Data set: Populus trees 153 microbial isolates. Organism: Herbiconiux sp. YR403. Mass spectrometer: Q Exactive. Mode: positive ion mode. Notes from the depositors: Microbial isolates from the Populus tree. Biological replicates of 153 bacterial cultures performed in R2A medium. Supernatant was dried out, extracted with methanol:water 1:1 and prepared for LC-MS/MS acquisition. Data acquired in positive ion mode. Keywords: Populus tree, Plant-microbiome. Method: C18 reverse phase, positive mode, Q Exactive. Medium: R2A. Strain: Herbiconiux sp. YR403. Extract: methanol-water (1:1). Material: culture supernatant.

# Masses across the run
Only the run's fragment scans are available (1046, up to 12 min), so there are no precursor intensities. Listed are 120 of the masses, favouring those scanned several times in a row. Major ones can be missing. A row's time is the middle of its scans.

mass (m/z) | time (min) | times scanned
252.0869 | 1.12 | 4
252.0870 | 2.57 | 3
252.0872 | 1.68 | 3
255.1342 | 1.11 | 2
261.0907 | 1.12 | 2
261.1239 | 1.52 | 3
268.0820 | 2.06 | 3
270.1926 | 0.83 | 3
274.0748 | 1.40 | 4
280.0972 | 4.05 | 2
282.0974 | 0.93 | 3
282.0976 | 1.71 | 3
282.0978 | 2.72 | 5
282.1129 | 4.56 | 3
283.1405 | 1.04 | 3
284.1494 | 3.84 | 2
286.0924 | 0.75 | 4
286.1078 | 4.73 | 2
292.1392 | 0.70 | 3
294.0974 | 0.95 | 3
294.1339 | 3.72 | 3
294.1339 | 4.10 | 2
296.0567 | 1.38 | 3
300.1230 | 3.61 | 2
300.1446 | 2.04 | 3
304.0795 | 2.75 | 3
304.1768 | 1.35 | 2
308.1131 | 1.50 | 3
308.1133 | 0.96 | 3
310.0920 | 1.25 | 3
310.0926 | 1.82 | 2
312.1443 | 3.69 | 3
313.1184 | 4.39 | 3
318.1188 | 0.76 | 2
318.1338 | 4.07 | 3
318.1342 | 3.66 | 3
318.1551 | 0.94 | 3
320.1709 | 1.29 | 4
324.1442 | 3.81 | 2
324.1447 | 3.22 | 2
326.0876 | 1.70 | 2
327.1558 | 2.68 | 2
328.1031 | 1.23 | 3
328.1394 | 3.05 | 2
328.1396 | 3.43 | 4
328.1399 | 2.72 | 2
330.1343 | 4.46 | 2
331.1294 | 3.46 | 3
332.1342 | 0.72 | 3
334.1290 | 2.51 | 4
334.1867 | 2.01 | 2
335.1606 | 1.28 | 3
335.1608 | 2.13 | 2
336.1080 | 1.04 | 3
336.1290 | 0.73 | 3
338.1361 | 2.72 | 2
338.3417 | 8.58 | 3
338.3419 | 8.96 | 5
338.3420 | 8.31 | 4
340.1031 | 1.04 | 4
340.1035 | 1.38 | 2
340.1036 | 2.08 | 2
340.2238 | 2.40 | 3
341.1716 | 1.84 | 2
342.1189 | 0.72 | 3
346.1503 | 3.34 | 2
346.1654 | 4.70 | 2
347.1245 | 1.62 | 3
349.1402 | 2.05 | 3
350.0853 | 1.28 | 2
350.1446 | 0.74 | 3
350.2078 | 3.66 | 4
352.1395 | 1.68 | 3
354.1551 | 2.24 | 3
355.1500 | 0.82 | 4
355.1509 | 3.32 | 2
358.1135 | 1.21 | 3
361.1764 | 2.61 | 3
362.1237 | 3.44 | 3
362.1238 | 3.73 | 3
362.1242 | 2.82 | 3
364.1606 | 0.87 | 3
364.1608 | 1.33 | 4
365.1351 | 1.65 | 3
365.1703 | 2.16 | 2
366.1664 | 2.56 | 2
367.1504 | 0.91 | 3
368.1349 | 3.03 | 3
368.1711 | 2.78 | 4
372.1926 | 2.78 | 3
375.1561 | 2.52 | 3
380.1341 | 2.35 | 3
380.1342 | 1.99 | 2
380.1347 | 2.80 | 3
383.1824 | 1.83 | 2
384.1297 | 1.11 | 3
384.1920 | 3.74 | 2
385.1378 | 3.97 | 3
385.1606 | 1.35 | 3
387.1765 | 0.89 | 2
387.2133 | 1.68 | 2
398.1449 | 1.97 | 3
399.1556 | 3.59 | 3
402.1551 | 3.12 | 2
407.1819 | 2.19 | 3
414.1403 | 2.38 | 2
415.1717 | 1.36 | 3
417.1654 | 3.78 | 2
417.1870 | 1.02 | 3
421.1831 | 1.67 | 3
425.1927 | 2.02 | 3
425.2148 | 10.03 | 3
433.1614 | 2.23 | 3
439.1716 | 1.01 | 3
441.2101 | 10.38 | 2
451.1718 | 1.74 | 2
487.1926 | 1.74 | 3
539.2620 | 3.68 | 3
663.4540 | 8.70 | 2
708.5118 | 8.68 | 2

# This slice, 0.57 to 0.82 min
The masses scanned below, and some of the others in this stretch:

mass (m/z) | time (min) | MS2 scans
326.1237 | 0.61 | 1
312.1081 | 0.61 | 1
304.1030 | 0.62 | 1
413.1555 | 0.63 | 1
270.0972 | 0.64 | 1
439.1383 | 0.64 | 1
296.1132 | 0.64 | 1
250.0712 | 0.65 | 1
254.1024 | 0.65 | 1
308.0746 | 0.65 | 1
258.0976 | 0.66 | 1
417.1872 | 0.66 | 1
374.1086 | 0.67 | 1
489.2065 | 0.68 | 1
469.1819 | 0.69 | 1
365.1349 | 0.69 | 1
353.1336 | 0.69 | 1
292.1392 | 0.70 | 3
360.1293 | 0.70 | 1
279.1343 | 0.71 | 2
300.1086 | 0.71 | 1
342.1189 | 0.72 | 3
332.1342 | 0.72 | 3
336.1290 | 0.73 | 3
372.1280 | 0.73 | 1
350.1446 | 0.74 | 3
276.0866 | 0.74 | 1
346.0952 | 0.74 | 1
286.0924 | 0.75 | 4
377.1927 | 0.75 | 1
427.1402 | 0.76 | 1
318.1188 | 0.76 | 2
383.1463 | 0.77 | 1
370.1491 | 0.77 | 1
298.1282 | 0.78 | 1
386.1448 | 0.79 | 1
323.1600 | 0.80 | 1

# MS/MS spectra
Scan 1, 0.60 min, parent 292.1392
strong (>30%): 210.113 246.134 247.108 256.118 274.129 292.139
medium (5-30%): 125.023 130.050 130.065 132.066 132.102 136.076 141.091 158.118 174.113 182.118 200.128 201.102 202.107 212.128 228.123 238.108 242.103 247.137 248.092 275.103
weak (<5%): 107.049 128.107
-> Ion C12H22NO7+, likely [M+H]+ of C12H21NO7; structure open. Likely class: Carboxylic acids and derivatives.
Peak assignments: 107.049: C7H7O+ | 125.023: C6H5O3+ | 128.107: C7H14NO+ (C5H8O6 lost) | 130.050: C5H8NO3+ (C7H14O4 lost) | 130.065: C9H8N+ | 132.066: C5H10NO3+ (C7H12O4 lost) | 132.102: C6H14NO2+ (C6H8O5 lost) | 136.076: C8H10NO+ | 141.091: C8H13O2+ (C4H9NO5 lost) | 158.118: C8H16NO2+ (C4H6O5 lost) | 174.113: C8H16NO3+ (C4H6O4 lost) | 182.118: C10H16NO2+ (C2H6O5 lost) | 200.128: C10H18NO3+ (C2H4O4 lost) | 202.107: C9H16NO4+ (C3H6O3 lost) | 210.113: C11H16NO3+ | 212.128: C11H18NO3+ (CH4O4 lost) | 228.123: C11H18NO4+ (CH2O2 + H2O lost) | 238.108: C12H16NO4+ (3 H2O lost) | 242.103: C11H16NO5+ | 246.134: C11H20NO5+ (CH2O2 lost) | 256.118: C12H18NO5+ (2 H2O lost) | 274.129: C12H20NO6+ (H2O lost) | 292.139: C12H22NO7+ (precursor)

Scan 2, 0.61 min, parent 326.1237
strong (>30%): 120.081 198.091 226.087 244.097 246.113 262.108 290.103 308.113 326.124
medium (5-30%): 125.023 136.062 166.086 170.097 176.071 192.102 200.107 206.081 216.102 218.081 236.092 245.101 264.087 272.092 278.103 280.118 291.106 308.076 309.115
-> Ion C15H20NO7+, likely [M+H]+ of C15H19NO7; structure open. Likely class: Carboxylic acids and derivatives.
Peak assignments: 120.081: C8H10N+ | 125.023: C6H5O3+ | 166.086: C9H12NO2+ (C6H8O5 lost) | 170.097: C12H12N+ (C3H8O7 lost) | 176.071: C10H10NO2+ (C5H10O5 lost) | 192.102: C11H14NO2+ (C4H6O5 lost) | 198.091: C13H12NO+ | 200.107: C13H14NO+ (C2H6O6 lost) | 206.081: C11H12NO3+ (C4H8O4 lost) | 216.102: C13H14NO2+ (C2H6O5 lost) | 218.081: C12H12NO3+ (C3H8O4 lost) | 226.087: C14H12NO2+ | 236.092: C12H14NO4+ (C3H6O3 lost) | 244.097: C14H14NO3+ | 246.113: C14H16NO3+ (CH4O4 lost) | 262.108: C14H16NO4+ (CH2O2 + H2O lost) | 264.087: C13H14NO5+ (C2H6O2 lost) | 272.092: C15H14NO4+ (3 H2O lost) | 278.103: C14H16NO5+ (CH4O2 lost) | 280.118: C14H18NO5+ (CH2O2 lost) | 290.103: C15H16NO5+ (2 H2O lost) | 308.113: C15H18NO6+ (H2O lost) | 326.124: C15H20NO7+ (precursor)

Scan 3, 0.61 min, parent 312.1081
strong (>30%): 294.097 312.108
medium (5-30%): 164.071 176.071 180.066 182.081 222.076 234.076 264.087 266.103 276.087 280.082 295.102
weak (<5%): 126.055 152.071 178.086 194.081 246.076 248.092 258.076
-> Composition C14H18NO7+; not identified further.
Peak assignments: 152.071: C8H10NO2+ (C6H8O5 lost) | 164.071: C9H10NO2+ (C5H8O5 lost) | 176.071: C10H10NO2+ (C4H8O5 lost) | 178.086: C10H12NO2+ (C4H6O5 lost) | 180.066: C9H10NO3+ (C5H8O4 lost) | 182.081: C9H12NO3+ (C5H6O4 lost) | 194.081: C10H12NO3+ (C4H6O4 lost) | 222.076: C11H12NO4+ (C3H6O3 lost) | 234.076: C12H12NO4+ (C2H6O3 lost) | 246.076: C13H12NO4+ | 248.092: C13H14NO4+ (CH2O2 + H2O lost) | 258.076: C14H12NO4+ (3 H2O lost) | 264.087: C13H14NO5+ (CH4O2 lost) | 266.103: C13H16NO5+ (CH2O2 lost) | 276.087: C14H14NO5+ (2 H2O lost) | 280.082: C13H14NO6+ (CH4O lost) | 294.097: C14H16NO6+ (H2O lost) | 312.108: C14H18NO7+ (precursor)

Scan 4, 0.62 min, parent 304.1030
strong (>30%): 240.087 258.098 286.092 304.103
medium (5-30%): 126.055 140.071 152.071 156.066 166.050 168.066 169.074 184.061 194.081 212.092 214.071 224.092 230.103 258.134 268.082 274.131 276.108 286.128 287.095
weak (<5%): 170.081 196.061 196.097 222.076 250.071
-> Ion C12H18NO8+, likely [M+H]+ of C12H17NO8; structure open.
Peak assignments: 140.071: C7H10NO2+ (C5H8O6 lost) | 152.071: C8H10NO2+ (C4H8O6 lost) | 156.066: C7H10NO3+ (C5H8O5 lost) | 166.050: C8H8NO3+ (C4H10O5 lost) | 168.066: C8H10NO3+ (C4H8O5 lost) | 170.081: C8H12NO3+ (C4H6O5 lost) | 184.061: C8H10NO4+ (C4H8O4 lost) | 194.081: C10H12NO3+ (C2H6O5 lost) | 196.061: C9H10NO4+ (C3H8O4 lost) | 196.097: C10H14NO3+ (C2H4O5 lost) | 212.092: C10H14NO4+ (C2H4O4 lost) | 214.071: C9H12NO5+ (C3H6O3 lost) | 222.076: C11H12NO4+ | 224.092: C11H14NO4+ (CH4O4 lost) | 230.103: C10H16NO5+ (C2H2O3 lost) | 240.087: C11H14NO5+ (CH2O2 + H2O lost) | 250.071: C12H12NO5+ (3 H2O lost) | 258.098: C11H16NO6+ (CH2O2 lost) | 268.082: C12H14NO6+ (2 H2O lost) | 276.108: C11H18NO7+ (CO lost) | 286.092: C12H16NO7+ (H2O lost) | 304.103: C12H18NO8+ (precursor)

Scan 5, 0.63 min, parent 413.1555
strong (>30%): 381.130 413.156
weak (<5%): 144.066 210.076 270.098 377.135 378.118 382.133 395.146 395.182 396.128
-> Ion formula probably C18H25N2O9+.
Peak assignments: 144.066: C6H10NO3+ | 210.076: C10H12NO4+ | 270.098: C12H16NO6+ (C6H9NO3 lost) | 377.135: C18H21N2O7+ (2 H2O lost) | 378.118: C18H20NO8+ (H2O + NH3 lost) | 381.130: C17H21N2O8+ (CH4O lost) | 395.146: C18H23N2O8+ (H2O lost) | 396.128: C18H22NO9+ (NH3 lost) | 413.156: C18H25N2O9+ (precursor)

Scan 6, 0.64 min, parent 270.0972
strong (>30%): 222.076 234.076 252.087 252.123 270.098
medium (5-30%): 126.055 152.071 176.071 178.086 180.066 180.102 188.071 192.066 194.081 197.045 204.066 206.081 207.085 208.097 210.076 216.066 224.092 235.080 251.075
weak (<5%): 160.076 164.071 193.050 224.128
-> Ion C12H16NO6+, likely [M+H]+ of C12H15NO6; structure open.
Peak assignments: 152.071: C8H10NO2+ (C4H6O4 lost) | 160.076: C10H10NO+ (C2H6O5 lost) | 164.071: C9H10NO2+ (C3H6O4 lost) | 176.071: C10H10NO2+ (C2H6O4 lost) | 178.086: C10H12NO2+ (C2H4O4 lost) | 180.066: C9H10NO3+ (C3H6O3 lost) | 180.102: C10H14NO2+ (C2H2O4 lost) | 188.071: C11H10NO2+ | 192.066: C10H10NO3+ (C2H6O3 lost) | 193.050: C10H9O4+ (C2H7NO2 lost) | 194.081: C10H12NO3+ (C2H4O3 lost) | 197.045: C9H9O5+ (C3H7NO lost) | 204.066: C11H10NO3+ | 206.081: C11H12NO3+ (CH2O2 + H2O lost) | 208.097: C11H14NO3+ (CH2O3 lost) | 210.076: C10H12NO4+ (C2H4O2 lost) | 216.066: C12H10NO3+ (3 H2O lost) | 222.076: C11H12NO4+ (CH4O2 lost) | 224.092: C11H14NO4+ (CH2O2 lost) | 234.076: C12H12NO4+ (2 H2O lost) | 252.087: C12H14NO5+ (H2O lost) | 270.098: C12H16NO6+ (precursor)

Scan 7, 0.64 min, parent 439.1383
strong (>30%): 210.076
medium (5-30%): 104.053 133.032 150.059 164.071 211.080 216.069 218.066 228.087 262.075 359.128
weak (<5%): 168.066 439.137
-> Formula candidates: C16H27N2O10S+ 0.89. Top candidate: [M+H]+ of C16H26N2O10S. Assuming C16H27N2O10S+: peaks explained: 359.128 C15H23N2O6S+, 262.075 C10H16NO5S+, 228.087 C10H14NO5+, 218.066 C8H12NO6+, 216.069 C9H14NO3S+, 210.076 C10H12NO4+, 168.066 C8H10NO3+, 164.071 C9H10NO2+, 150.059 C5H12NO2S+, 133.032 C5H9O2S+, 104.053 C4H10NS+.

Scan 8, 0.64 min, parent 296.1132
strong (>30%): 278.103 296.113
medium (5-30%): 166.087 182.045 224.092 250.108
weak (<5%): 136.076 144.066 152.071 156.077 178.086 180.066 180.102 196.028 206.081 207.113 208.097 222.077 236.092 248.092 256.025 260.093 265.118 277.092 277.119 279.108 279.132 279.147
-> Composition C14H18NO6+; not identified further.
Peak assignments: 136.076: C8H10NO+ (C6H8O5 lost) | 144.066: C6H10NO3+ (C8H8O3 lost) | 152.071: C8H10NO2+ (C6H8O4 lost) | 166.087: C9H12NO2+ (C5H6O4 lost) | 178.086: C10H12NO2+ (C4H6O4 lost) | 180.066: C9H10NO3+ (C5H8O3 lost) | 180.102: C10H14NO2+ (C4H4O4 lost) | 182.045: C8H8NO4+ (C6H10O2 lost) | 206.081: C11H12NO3+ (C3H6O3 lost) | 208.097: C11H14NO3+ (C3H4O3 lost) | 222.077: C11H12NO4+ (C3H6O2 lost) | 224.092: C11H14NO4+ (C3H4O2 lost) | 236.092: C12H14NO4+ (C2H4O2 lost) | 248.092: C13H14NO4+ (CH4O2 lost) | 250.108: C13H16NO4+ (CH2O2 lost) | 260.093: C14H14NO4+ (2 H2O lost) | 278.103: C14H16NO5+ (H2O lost) | 296.113: C14H18NO6+ (precursor)

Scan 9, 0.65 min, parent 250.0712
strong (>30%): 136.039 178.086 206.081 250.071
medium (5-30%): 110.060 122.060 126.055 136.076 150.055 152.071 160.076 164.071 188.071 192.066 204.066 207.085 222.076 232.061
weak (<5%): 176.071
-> Composition C12H12NO5+; not identified further.
Peak assignments: 110.060: C6H8NO+ (C6H4O4 lost) | 122.060: C7H8NO+ (C5H4O4 lost) | 136.039: C7H6NO2+ (C5H6O3 lost) | 136.076: C8H10NO+ (C4H2O4 lost) | 150.055: C8H8NO2+ (C4H4O3 lost) | 152.071: C8H10NO2+ (C4H2O3 lost) | 160.076: C10H10NO+ (C2H2O4 lost) | 164.071: C9H10NO2+ (C3H2O3 lost) | 176.071: C10H10NO2+ (C2H2O3 lost) | 178.086: C10H12NO2+ (C2O3 lost) | 188.071: C11H10NO2+ (CH2O3 lost) | 192.066: C10H10NO3+ (C2H2O2 lost) | 204.066: C11H10NO3+ (CH2O2 lost) | 206.081: C11H12NO3+ (CO2 lost) | 222.076: C11H12NO4+ (CO lost) | 232.061: C12H10NO4+ (H2O lost) | 250.071: C12H12NO5+ (precursor)

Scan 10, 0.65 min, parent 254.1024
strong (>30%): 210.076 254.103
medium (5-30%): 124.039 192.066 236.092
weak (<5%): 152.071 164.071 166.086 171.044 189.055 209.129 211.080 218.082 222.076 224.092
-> Composition C12H16NO5+; not identified further.
Peak assignments: 124.039: C6H6NO2+ (C6H10O3 lost) | 152.071: C8H10NO2+ (C4H6O3 lost) | 164.071: C9H10NO2+ (C3H6O3 lost) | 166.086: C9H12NO2+ (C3H4O3 lost) | 171.044: C11H7O2+ | 189.055: C11H9O3+ | 192.066: C10H10NO3+ (C2H6O2 lost) | 210.076: C10H12NO4+ (C2H4O lost) | 218.082: C12H12NO3+ (2 H2O lost) | 222.076: C11H12NO4+ (CH4O lost) | 224.092: C11H14NO4+ (CH2O lost) | 236.092: C12H14NO4+ (H2O lost) | 254.103: C12H16NO5+ (precursor)

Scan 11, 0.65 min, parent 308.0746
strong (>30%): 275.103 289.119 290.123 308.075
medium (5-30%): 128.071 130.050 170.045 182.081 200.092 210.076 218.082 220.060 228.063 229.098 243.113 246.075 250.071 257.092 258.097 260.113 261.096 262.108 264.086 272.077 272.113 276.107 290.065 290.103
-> Composition C12H15NNaO7+; not identified further. Another ion of the same compound would help confirm this.

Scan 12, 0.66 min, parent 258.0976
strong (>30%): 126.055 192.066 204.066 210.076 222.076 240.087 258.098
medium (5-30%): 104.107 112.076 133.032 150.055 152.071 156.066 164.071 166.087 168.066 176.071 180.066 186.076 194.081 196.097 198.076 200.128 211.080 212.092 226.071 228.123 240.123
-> Composition C11H16NO6+; not identified further.
Peak assignments: 112.076: C6H10NO+ (C5H6O5 lost) | 150.055: C8H8NO2+ (C3H8O4 lost) | 152.071: C8H10NO2+ (C3H6O4 lost) | 156.066: C7H10NO3+ (C4H6O3 lost) | 164.071: C9H10NO2+ (C2H6O4 lost) | 166.087: C9H12NO2+ (C2H4O4 lost) | 168.066: C8H10NO3+ (C3H6O3 lost) | 176.071: C10H10NO2+ | 180.066: C9H10NO3+ (C2H6O3 lost) | 186.076: C8H12NO4+ (C3H4O2 lost) | 192.066: C10H10NO3+ | 194.081: C10H12NO3+ (CH2O2 + H2O lost) | 196.097: C10H14NO3+ (CH2O3 lost) | 198.076: C9H12NO4+ (C2H4O2 lost) | 204.066: C11H10NO3+ (3 H2O lost) | 210.076: C10H12NO4+ (CH4O2 lost) | 212.092: C10H14NO4+ (CH2O2 lost) | 222.076: C11H12NO4+ (2 H2O lost) | 226.071: C10H12NO5+ (CH4O lost) | 240.087: C11H14NO5+ (H2O lost) | 258.098: C11H16NO6+ (precursor)

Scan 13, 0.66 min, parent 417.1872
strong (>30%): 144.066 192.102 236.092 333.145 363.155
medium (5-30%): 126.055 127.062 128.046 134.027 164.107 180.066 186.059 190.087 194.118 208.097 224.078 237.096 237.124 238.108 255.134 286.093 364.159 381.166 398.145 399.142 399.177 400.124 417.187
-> Ion C18H29N2O9+, likely [M+H]+ of C18H28N2O9; structure open.
Peak assignments: 144.066: C6H10NO3+ | 164.107: C10H14NO+ | 180.066: C9H10NO3+ | 190.087: C11H12NO2+ | 192.102: C11H14NO2+ | 194.118: C11H16NO2+ | 208.097: C11H14NO3+ | 236.092: C12H14NO4+ (C6H15NO5 lost) | 237.124: C12H17N2O3+ (C6H12O6 lost) | 238.108: C12H16NO4+ (C6H13NO5 lost) | 255.134: C12H19N2O4+ (C6H10O5 lost) | 286.093: C12H16NO7+ (C6H13NO2 lost) | 333.145: C17H21N2O5+ | 363.155: C18H23N2O6+ (3 H2O lost) | 381.166: C18H25N2O7+ (2 H2O lost) | 399.177: C18H27N2O8+ (H2O lost) | 417.187: C18H29N2O9+ (precursor)

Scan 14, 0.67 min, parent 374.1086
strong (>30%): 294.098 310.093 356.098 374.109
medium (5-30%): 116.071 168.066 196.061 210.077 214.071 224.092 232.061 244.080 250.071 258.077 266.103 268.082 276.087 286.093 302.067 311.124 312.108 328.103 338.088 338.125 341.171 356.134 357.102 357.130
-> Ion formula probably C15H20NO10+.
Peak assignments: 116.071: C5H10NO2+ | 168.066: C8H10NO3+ | 196.061: C9H10NO4+ (C6H10O6 lost) | 210.077: C10H12NO4+ (C5H8O6 lost) | 214.071: C9H12NO5+ (C6H8O5 lost) | 224.092: C11H14NO4+ (C4H6O6 lost) | 232.061: C12H10NO4+ | 250.071: C12H12NO5+ (C3H8O5 lost) | 258.077: C14H12NO4+ | 266.103: C13H16NO5+ (C2H4O5 lost) | 268.082: C12H14NO6+ (C3H6O4 lost) | 276.087: C14H14NO5+ | 286.093: C12H16NO7+ (C3H4O3 lost) | 294.098: C14H16NO6+ (CH4O4 lost) | 302.067: C15H12NO6+ | 310.093: C14H16NO7+ (CH2O2 + H2O lost) | 312.108: C14H18NO7+ (CH2O3 lost) | 328.103: C14H18NO8+ (CH2O2 lost) | 338.088: C15H16NO8+ (2 H2O lost) | 356.098: C15H18NO9+ (H2O lost) | 374.109: C15H20NO10+ (precursor)

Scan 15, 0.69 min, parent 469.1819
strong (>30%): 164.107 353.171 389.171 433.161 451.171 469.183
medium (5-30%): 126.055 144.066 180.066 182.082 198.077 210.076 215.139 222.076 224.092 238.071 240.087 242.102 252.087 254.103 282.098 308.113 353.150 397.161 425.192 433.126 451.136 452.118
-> Ion formula probably C21H29N2O10+.
Peak assignments: 144.066: C6H10NO3+ | 164.107: C10H14NO+ | 180.066: C9H10NO3+ | 182.082: C9H12NO3+ | 198.077: C9H12NO4+ | 210.076: C10H12NO4+ | 215.139: C10H19N2O3+ | 222.076: C11H12NO4+ | 224.092: C11H14NO4+ | 238.071: C11H12NO5+ | 240.087: C11H14NO5+ | 242.102: C11H16NO5+ | 252.087: C12H14NO5+ | 254.103: C12H16NO5+ | 282.098: C13H16NO6+ (C8H13NO4 lost) | 308.113: C15H18NO6+ (C6H11NO4 lost) | 353.150: C20H21N2O4+ | 353.171: C17H25N2O6+ (C4H4O4 lost) | 389.171: C20H25N2O6+ (CH4O4 lost) | 397.161: C18H25N2O8+ (C3H4O2 lost) | 425.192: C20H29N2O8+ (CO2 lost) | 433.161: C21H25N2O8+ (2 H2O lost) | 451.171: C21H27N2O9+ (H2O lost) | 469.183: C21H29N2O10+ (precursor)

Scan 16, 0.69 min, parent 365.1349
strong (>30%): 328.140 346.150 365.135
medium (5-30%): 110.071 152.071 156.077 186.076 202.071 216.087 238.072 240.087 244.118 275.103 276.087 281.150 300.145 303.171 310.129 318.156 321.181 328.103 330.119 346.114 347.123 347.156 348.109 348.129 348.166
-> Ion formula probably C17H21N2O7+. Another ion of the same compound would help confirm this.

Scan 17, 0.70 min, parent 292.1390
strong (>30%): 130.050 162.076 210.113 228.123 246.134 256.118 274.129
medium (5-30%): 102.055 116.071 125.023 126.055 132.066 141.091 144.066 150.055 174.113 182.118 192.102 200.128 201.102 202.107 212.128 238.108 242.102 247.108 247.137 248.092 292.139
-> Ion C12H22NO7+, likely [M+H]+ of C12H21NO7; structure open.
Peak assignments: 102.055: C4H8NO2+ (C8H14O5 lost) | 116.071: C5H10NO2+ (C7H12O5 lost) | 125.023: C6H5O3+ | 130.050: C5H8NO3+ (C7H14O4 lost) | 132.066: C5H10NO3+ (C7H12O4 lost) | 141.091: C8H13O2+ (C4H9NO5 lost) | 144.066: C6H10NO3+ (C6H12O4 lost) | 150.055: C8H8NO2+ | 162.076: C6H12NO4+ (C6H10O3 lost) | 174.113: C8H16NO3+ (C4H6O4 lost) | 182.118: C10H16NO2+ (C2H6O5 lost) | 192.102: C11H14NO2+ | 200.128: C10H18NO3+ (C2H4O4 lost) | 202.107: C9H16NO4+ (C3H6O3 lost) | 210.113: C11H16NO3+ | 212.128: C11H18NO3+ (CH4O4 lost) | 228.123: C11H18NO4+ (CH2O2 + H2O lost) | 238.108: C12H16NO4+ (3 H2O lost) | 242.102: C11H16NO5+ | 246.134: C11H20NO5+ (CH2O2 lost) | 256.118: C12H18NO5+ (2 H2O lost) | 274.129: C12H20NO6+ (H2O lost) | 292.139: C12H22NO7+ (precursor)

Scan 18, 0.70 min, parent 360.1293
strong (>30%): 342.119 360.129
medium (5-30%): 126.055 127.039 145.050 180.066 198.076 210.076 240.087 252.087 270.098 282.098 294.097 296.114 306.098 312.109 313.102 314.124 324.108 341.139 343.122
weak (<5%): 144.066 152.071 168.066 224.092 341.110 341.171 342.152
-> Ion C15H22NO9+, likely [M+H]+ of C15H21NO9; structure open.
Peak assignments: 127.039: C6H7O3+ | 144.066: C6H10NO3+ | 145.050: C6H9O4+ | 152.071: C8H10NO2+ | 168.066: C8H10NO3+ (C7H12O6 lost) | 180.066: C9H10NO3+ (C6H12O6 lost) | 198.076: C9H12NO4+ (C6H10O5 lost) | 210.076: C10H12NO4+ (C5H10O5 lost) | 224.092: C11H14NO4+ (C4H8O5 lost) | 240.087: C11H14NO5+ (C4H8O4 lost) | 252.087: C12H14NO5+ (C3H8O4 lost) | 270.098: C12H16NO6+ (C3H6O3 lost) | 282.098: C13H16NO6+ (C2H6O3 lost) | 294.097: C14H16NO6+ | 296.114: C14H18NO6+ (CH2O2 + H2O lost) | 306.098: C15H16NO6+ (3 H2O lost) | 312.109: C14H18NO7+ (CH4O2 lost) | 314.124: C14H20NO7+ (CH2O2 lost) | 324.108: C15H18NO7+ (2 H2O lost) | 342.119: C15H20NO8+ (H2O lost) | 360.129: C15H22NO9+ (precursor)
Ranked candidates for C15H21NO9 [M+H]+: O=C(O)C(Cc1ccc(O)c(O)c1)NCC1(O)OCC(O)C(O)C1O: 0.19 | O=C(O)C(Cc1ccc(O)c(O)c1)NCC(=O)C(O)C(O)C(O)CO (in silico): 0.03 | not listed: 0.78

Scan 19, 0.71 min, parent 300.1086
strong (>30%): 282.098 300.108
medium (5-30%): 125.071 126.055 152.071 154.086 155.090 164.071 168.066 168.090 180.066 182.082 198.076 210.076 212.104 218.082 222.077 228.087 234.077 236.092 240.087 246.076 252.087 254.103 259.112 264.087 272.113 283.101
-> Ion formula probably C13H18NO7+.
Peak assignments: 152.071: C8H10NO2+ (C5H8O5 lost) | 154.086: C8H12NO2+ (C5H6O5 lost) | 164.071: C9H10NO2+ (C4H8O5 lost) | 168.066: C8H10NO3+ (C5H8O4 lost) | 180.066: C9H10NO3+ (C4H8O4 lost) | 182.082: C9H12NO3+ (C4H6O4 lost) | 198.076: C9H12NO4+ (C4H6O3 lost) | 210.076: C10H12NO4+ (C3H6O3 lost) | 218.082: C12H12NO3+ | 222.077: C11H12NO4+ (C2H6O3 lost) | 228.087: C10H14NO5+ (C3H4O2 lost) | 234.077: C12H12NO4+ | 236.092: C12H14NO4+ (CH2O2 + H2O lost) | 240.087: C11H14NO5+ (C2H4O2 lost) | 246.076: C13H12NO4+ (3 H2O lost) | 252.087: C12H14NO5+ (CH4O2 lost) | 254.103: C12H16NO5+ (CH2O2 lost) | 264.087: C13H14NO5+ (2 H2O lost) | 272.113: C12H18NO6+ (CO lost) | 282.098: C13H16NO6+ (H2O lost) | 300.108: C13H18NO7+ (precursor)

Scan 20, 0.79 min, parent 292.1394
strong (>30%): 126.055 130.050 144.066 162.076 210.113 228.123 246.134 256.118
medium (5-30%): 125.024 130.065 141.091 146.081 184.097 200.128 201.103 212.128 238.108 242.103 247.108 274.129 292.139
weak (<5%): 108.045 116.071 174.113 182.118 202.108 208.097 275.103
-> Ion C12H22NO7+, likely [M+H]+ of C12H21NO7; structure open. Likely class: Carboxylic acids and derivatives.
Peak assignments: 108.045: C6H6NO+ | 116.071: C5H10NO2+ (C7H12O5 lost) | 125.024: C6H5O3+ | 130.050: C5H8NO3+ (C7H14O4 lost) | 130.065: C9H8N+ | 141.091: C8H13O2+ (C4H9NO5 lost) | 144.066: C6H10NO3+ (C6H12O4 lost) | 146.081: C6H12NO3+ (C6H10O4 lost) | 162.076: C6H12NO4+ (C6H10O3 lost) | 174.113: C8H16NO3+ (C4H6O4 lost) | 182.118: C10H16NO2+ (C2H6O5 lost) | 184.097: C9H14NO3+ (C3H8O4 lost) | 200.128: C10H18NO3+ (C2H4O4 lost) | 202.108: C9H16NO4+ (C3H6O3 lost) | 208.097: C11H14NO3+ | 210.113: C11H16NO3+ | 212.128: C11H18NO3+ (CH4O4 lost) | 228.123: C11H18NO4+ (CH2O2 + H2O lost) | 238.108: C12H16NO4+ (3 H2O lost) | 242.103: C11H16NO5+ | 246.134: C11H20NO5+ (CH2O2 lost) | 256.118: C12H18NO5+ (2 H2O lost) | 274.129: C12H20NO6+ (H2O lost) | 292.139: C12H22NO7+ (precursor)

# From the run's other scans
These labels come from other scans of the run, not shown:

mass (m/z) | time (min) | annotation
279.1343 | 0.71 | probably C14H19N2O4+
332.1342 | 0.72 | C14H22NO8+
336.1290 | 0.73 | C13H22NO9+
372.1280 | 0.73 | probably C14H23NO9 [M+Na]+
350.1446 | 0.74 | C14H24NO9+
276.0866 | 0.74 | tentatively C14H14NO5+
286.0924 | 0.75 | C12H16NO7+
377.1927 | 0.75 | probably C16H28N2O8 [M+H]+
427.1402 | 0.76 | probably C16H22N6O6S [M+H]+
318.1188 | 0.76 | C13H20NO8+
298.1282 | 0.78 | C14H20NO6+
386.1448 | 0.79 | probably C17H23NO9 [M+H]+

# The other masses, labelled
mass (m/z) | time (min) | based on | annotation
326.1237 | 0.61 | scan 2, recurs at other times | probably C15H19NO7 [M+H]+ (perhaps background, or a peak's tail)
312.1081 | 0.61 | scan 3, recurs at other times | C14H18NO7+ (perhaps background, or a peak's tail)
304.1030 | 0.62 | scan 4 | probably C12H17NO8 [M+H]+
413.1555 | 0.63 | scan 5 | tentatively C18H25N2O9+
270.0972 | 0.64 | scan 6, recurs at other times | probably C12H15NO6 [M+H]+ (perhaps background, or a peak's tail)
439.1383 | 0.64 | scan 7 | not assigned
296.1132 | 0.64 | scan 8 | C14H18NO6+
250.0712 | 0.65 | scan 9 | C12H12NO5+
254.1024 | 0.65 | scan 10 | C12H16NO5+
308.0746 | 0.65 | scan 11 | probably C12H15NNaO7+
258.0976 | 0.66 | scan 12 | C11H16NO6+
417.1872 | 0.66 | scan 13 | probably C18H28N2O9 [M+H]+
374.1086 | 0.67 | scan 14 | tentatively C15H20NO10+
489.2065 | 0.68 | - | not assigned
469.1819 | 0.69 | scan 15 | tentatively C21H29N2O10+
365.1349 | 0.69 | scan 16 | tentatively C17H21N2O7+
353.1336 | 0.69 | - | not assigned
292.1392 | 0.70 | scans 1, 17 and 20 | probably C12H21NO7 [M+H]+
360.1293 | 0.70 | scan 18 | probably C15H21NO9 [M+H]+
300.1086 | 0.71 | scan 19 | tentatively C13H18NO7+
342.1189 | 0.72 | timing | probably [M+H-H2O]+ of the molecule that gives 360.1293 (C15H21NO9)
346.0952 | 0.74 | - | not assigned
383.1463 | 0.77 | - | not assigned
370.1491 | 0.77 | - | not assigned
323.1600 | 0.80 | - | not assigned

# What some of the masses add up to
- At 0.70 min, 2 masses probably come from one molecule, C15H21NO9: 360.1293 [M+H]+ and 342.1189 [M+H-H2O]+.